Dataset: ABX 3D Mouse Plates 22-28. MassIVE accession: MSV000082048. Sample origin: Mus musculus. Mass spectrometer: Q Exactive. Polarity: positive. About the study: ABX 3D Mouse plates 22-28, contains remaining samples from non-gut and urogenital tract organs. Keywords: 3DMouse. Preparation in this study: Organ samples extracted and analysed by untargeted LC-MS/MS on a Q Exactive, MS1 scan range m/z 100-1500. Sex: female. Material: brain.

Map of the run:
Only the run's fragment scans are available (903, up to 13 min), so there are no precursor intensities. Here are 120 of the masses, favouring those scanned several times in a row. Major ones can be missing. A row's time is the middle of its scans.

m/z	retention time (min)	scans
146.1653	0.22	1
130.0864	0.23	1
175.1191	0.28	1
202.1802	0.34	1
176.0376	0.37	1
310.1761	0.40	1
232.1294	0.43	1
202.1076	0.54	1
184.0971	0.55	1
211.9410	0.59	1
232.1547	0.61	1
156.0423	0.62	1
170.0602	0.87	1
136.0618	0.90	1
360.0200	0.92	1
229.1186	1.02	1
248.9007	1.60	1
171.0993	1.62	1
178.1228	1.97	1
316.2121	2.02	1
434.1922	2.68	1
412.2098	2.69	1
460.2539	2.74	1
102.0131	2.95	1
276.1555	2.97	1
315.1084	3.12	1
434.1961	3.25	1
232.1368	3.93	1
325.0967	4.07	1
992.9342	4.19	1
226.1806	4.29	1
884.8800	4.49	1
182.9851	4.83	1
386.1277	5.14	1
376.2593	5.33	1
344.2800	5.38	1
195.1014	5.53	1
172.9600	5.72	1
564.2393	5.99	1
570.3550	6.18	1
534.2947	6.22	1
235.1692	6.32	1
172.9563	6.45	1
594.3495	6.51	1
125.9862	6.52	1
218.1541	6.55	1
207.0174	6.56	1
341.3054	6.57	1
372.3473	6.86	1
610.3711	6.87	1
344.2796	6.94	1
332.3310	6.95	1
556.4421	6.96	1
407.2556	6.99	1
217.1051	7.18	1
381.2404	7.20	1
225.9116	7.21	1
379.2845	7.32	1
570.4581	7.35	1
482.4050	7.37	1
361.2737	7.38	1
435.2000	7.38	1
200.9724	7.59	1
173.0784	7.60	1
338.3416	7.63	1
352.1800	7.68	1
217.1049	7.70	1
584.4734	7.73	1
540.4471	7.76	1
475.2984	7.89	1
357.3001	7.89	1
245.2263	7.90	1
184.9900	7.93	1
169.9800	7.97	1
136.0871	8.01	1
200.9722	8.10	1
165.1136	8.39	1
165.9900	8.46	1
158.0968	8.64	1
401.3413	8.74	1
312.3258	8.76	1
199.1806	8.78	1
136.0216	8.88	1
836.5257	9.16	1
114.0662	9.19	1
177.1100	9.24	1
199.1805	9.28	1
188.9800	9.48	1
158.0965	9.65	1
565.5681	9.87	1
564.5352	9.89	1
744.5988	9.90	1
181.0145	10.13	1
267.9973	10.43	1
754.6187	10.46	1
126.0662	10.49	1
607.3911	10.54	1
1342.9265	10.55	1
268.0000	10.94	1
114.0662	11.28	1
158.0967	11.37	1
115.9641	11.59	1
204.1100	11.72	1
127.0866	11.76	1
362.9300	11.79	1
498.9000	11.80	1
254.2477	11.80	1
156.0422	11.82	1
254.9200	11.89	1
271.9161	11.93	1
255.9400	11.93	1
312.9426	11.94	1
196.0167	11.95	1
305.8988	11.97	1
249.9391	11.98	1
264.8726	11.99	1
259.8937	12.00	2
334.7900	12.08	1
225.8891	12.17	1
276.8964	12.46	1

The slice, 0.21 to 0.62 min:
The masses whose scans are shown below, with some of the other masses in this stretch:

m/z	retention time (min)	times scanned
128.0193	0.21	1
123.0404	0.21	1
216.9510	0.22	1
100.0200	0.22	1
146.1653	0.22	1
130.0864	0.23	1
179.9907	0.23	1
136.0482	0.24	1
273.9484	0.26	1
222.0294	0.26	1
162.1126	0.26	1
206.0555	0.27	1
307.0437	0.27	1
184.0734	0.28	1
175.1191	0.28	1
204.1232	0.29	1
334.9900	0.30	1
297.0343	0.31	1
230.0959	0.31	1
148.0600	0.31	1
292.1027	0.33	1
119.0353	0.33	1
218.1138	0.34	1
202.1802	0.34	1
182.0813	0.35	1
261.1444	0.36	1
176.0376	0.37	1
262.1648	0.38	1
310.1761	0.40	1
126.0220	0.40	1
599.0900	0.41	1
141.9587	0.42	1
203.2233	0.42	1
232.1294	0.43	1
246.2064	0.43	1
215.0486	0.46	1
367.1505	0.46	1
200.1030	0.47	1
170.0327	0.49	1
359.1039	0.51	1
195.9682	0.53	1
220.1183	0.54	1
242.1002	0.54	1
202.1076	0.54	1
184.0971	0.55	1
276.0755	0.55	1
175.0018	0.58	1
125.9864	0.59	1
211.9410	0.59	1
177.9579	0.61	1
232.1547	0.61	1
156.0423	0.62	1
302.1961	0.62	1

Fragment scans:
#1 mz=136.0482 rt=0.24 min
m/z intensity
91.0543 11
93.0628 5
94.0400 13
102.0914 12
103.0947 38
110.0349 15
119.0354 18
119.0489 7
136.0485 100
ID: Low-mass fragments fit 94.0400 C4H4N3+.

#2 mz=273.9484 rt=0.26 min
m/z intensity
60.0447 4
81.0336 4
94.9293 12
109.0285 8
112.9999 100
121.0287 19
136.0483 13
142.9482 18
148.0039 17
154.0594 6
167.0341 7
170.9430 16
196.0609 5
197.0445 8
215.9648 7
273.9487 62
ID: Reads as inorganic or metal-containing ion. This scan alone may not settle the call. (p = 0.67)

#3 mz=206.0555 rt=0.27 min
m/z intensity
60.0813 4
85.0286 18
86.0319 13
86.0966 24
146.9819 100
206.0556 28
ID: [M+Na]+ of C5H14NO4P; best candidate, uncertain: Phosphocholine, C[N+](C)(C)CCOP(=O)([O-])O. (p = 0.67).
Candidates for C5H14NO4P [M+Na]+, with the chance of each: Phosphocholine, C[N+](C)(C)CCOP(=O)([O-])O (0.67); something else (0.33)

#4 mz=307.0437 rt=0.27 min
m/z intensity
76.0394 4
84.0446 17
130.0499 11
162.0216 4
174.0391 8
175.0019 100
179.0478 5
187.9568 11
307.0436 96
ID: [M+K]+ of C10H12N4O5; best candidate, uncertain: Inosine, O=c1nc[nH]c2c1ncn2C1OC(CO)C(O)C1O. Another ion of the same compound would help confirm this. (p = 0.67)

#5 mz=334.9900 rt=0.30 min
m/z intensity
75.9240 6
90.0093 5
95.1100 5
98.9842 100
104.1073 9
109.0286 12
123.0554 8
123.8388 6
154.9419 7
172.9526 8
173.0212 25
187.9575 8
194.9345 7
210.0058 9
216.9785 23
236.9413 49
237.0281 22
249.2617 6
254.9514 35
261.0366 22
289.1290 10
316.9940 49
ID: Reads as inorganic or metal-containing ion. This scan alone may not settle the call. (p = 0.78)

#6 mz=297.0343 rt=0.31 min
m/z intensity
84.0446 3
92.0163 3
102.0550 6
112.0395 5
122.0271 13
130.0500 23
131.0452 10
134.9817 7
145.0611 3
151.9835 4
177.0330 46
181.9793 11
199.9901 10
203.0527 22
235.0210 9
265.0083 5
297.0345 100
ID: Ion formula C7H15NaO9P+; adduct and structure open. Another ion of the same compound would help confirm this.

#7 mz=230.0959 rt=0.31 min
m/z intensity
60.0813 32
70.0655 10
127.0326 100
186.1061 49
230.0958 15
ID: Putatively Ergothioneine (C9H16N3O2S, [M]+): C[N+](C)(C)C(Cc1c[nH]c(=S)[nH]1)C(=O)O. Belongs to Organic acids and derivatives / Carboxylic acids and derivatives.

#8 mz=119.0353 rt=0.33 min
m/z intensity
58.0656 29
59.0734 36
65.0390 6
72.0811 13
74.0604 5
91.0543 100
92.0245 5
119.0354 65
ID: Ion formula C5H3N4+; adduct and structure open. Another ion of the same compound would help confirm this.

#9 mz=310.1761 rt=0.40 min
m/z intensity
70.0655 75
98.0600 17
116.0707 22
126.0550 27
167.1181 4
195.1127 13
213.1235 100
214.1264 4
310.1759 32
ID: Likely Pro-Pro-Pro, O=C(O)C1CCCN1C(=O)C1CCCN1C(=O)C1CCCN1 or a close isomer (C15H23N3O4, [M+H]+). (p = 0.79) Class: Polypeptides.

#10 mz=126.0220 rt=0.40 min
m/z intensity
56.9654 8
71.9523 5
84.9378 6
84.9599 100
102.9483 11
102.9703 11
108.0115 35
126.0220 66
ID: C2H7NO3S, seen as [M+H]+; assigned to Taurine, NCCS(=O)(=O)O. Some main peaks are unassigned, so the spectrum may be mixed.

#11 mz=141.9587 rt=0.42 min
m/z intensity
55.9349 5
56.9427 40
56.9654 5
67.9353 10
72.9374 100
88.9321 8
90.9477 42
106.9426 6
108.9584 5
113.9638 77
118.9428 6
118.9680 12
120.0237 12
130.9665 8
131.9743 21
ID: Reads as inorganic or metal-containing ion. (p = 0.80)

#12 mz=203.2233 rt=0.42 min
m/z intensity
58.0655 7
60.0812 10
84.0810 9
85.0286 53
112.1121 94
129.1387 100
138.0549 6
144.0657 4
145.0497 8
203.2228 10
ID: C10H26N4, seen as [M+H]+; assigned to Spermine, NCCCNCCCCNCCCN. Some main peaks are unassigned, so the spectrum may be mixed.

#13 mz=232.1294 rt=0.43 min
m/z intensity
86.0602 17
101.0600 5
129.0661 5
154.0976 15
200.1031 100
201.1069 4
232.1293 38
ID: Likely formula C9H17N3O4 ([M+H]+, ion C9H18N3O4+). (p = 0.76) Class: Carboxylic acids and derivatives. This scan alone may not settle the call.

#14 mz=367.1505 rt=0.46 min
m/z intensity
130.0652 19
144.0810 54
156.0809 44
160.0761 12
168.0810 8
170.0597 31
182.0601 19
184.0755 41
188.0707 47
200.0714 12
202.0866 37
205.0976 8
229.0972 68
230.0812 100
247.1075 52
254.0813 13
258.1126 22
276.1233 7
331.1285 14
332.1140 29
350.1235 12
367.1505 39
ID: Formula candidates: C17H23N2O7+, score 0.83. Top candidate: [M+H]+ of C17H22N2O7. Neutral losses: NH3 to 350.1235, H2O + NH3 to 332.1140, 2 H2O to 331.1285. Low-mass fragments fit 156.0809 C11H10N+, 144.0810 C10H10N+, 130.0652 C9H8N+. Often a marker: 130.0652 (indole methylene); isomers are possible.

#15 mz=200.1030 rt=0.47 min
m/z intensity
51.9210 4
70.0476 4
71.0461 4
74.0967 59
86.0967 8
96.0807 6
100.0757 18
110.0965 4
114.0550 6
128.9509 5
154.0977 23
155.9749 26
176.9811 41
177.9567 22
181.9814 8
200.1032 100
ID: Best ion formula, uncertain: C8H14N3O3+. May be an in-source fragment. (p = 0.90)

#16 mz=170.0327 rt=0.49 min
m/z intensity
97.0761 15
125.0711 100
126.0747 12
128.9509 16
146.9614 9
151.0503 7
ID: Reads as inorganic or metal-containing ion. This scan alone may not settle the call. (p = 0.78)

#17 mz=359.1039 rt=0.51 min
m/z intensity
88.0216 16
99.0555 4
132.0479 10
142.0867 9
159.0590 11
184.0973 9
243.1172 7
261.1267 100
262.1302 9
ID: [M+H]+ of C11H23N2O7PS, probably Phosphopantetheine, CC(C)(COP(=O)(O)O)C(O)C(=O)NCCC(=O)NCCS. (p = 0.80). Class: Organic phosphoric acids and derivatives.
Candidates for C11H23N2O7PS [M+H]+, with the chance of each: Phosphopantetheine, CC(C)(COP(=O)(O)O)C(O)C(=O)NCCC(=O)NCCS (0.80); something else (0.20)

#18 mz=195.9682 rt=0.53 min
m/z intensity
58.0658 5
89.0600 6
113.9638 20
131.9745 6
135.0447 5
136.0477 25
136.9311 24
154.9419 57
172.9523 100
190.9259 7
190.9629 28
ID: Reads as inorganic or metal-containing ion. (p = 0.80)

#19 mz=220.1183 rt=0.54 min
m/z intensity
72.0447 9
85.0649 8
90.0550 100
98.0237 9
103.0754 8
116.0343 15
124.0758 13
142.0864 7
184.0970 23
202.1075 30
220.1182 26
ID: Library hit: pantothenic acid; C9H17NO5; [M+H]+; CC(C)(CO)C(O)C(=O)NCCC(=O)O. (Organic oxygen compounds > Organooxygen compounds)

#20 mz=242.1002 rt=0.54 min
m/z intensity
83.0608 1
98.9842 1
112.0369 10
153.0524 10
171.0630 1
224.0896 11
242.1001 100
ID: Appears at about the same time as scan 19, and together they fit one molecule, C9H17NO5, as [M+H]+ there and [M+Na]+ here. [M+Na]+ of C9H17NO5, probably pantothenic acid, CC(C)(CO)C(O)C(=O)NCCC(=O)O. (p = 0.85).
Candidates for C9H17NO5 [M+Na]+, with the chance of each: pantothenic acid, CC(C)(CO)C(O)C(=O)NCCC(=O)O (0.85); something else (0.15)

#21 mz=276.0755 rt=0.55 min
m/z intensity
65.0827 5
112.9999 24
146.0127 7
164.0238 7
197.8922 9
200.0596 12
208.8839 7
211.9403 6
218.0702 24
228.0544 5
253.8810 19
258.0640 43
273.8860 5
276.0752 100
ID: Reads as metal adduct ion. This scan alone may not settle the call. (p = 0.72)

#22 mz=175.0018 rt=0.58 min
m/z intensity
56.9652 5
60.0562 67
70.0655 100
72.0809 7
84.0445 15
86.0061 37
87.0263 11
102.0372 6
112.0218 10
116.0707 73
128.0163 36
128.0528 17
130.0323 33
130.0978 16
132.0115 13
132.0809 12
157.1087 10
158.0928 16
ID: Unassigned.

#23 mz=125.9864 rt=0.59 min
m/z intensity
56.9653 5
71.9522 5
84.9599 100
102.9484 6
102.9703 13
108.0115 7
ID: Reads as inorganic or metal-containing ion. (p = 0.80)

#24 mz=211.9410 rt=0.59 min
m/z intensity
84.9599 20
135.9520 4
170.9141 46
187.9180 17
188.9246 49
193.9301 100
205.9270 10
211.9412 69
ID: Reads as inorganic or metal-containing ion. (p = 0.80)

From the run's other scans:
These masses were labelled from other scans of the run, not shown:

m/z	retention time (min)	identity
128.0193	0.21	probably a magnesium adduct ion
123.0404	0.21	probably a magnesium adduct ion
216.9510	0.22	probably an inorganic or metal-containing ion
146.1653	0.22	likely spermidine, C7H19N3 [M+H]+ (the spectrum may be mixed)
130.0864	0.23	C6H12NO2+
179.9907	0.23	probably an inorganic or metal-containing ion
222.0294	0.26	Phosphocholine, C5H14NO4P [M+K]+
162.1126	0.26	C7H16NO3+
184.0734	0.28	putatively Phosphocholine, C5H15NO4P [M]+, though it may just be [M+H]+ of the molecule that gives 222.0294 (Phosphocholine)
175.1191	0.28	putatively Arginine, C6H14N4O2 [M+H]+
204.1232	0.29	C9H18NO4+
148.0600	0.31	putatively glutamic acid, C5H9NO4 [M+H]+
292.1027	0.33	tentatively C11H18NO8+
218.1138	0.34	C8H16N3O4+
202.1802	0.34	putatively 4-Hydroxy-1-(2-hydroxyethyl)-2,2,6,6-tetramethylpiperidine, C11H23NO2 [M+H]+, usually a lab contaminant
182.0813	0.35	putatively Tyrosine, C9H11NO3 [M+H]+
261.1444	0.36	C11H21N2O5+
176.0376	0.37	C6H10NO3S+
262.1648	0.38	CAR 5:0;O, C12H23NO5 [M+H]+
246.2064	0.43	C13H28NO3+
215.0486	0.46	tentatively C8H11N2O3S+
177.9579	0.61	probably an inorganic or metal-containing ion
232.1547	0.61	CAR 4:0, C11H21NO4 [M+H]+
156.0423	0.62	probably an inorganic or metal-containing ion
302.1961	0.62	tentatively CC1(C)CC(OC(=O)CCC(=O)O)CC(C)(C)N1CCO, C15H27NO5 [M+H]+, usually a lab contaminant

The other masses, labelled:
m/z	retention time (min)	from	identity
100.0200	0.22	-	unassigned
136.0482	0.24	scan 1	unassigned
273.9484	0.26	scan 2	probably an inorganic or metal-containing ion
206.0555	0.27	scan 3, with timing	probably [M+Na]+ of the molecule that gives 222.0294 (Phosphocholine)
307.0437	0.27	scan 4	tentatively Inosine, C10H12N4O5 [M+K]+
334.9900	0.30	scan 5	probably an inorganic or metal-containing ion
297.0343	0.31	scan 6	probably C7H15NaO9P+
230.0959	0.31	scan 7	putatively Ergothioneine, C9H16N3O2S [M]+
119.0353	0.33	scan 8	probably C5H3N4+
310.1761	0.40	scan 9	likely Pro-Pro-Pro or an isomer, C15H23N3O4 [M+H]+
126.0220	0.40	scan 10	likely Taurine, C2H7NO3S [M+H]+ (the spectrum may be mixed)
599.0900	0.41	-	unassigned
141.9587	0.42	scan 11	probably an inorganic or metal-containing ion
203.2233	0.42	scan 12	likely Spermine, C10H26N4 [M+H]+ (the spectrum may be mixed)
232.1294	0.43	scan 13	probably C9H17N3O4 [M+H]+
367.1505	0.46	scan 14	unassigned
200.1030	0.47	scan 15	tentatively C8H14N3O3+
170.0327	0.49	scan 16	probably an inorganic or metal-containing ion
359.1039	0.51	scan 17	likely Phosphopantetheine, C11H23N2O7PS [M+H]+
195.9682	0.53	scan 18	probably an inorganic or metal-containing ion
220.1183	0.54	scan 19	putatively pantothenic acid, C9H17NO5 [M+H]+
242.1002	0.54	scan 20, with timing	probably [M+Na]+ of the molecule that gives 220.1183 (putatively pantothenic acid)
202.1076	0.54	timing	probably [M+H-H2O]+ of the molecule that gives 220.1183 (putatively pantothenic acid)
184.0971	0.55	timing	probably [M+H-2H2O]+ of the molecule that gives 220.1183 (putatively pantothenic acid)
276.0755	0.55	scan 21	probably a metal adduct ion
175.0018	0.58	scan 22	unassigned
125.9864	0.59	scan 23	probably an inorganic or metal-containing ion
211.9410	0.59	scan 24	probably an inorganic or metal-containing ion

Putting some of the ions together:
- At 0.26 min, 2 masses probably come from one molecule, Phosphocholine (C5H14NO4P): 222.0294 [M+K]+ and 206.0555 [M+Na]+.
- At 0.54 min, 4 masses probably come from one molecule, putatively pantothenic acid (C9H17NO5): 220.1183 [M+H]+, 242.1002 [M+Na]+, 202.1076 [M+H-H2O]+ and 184.0971 [M+H-2H2O]+.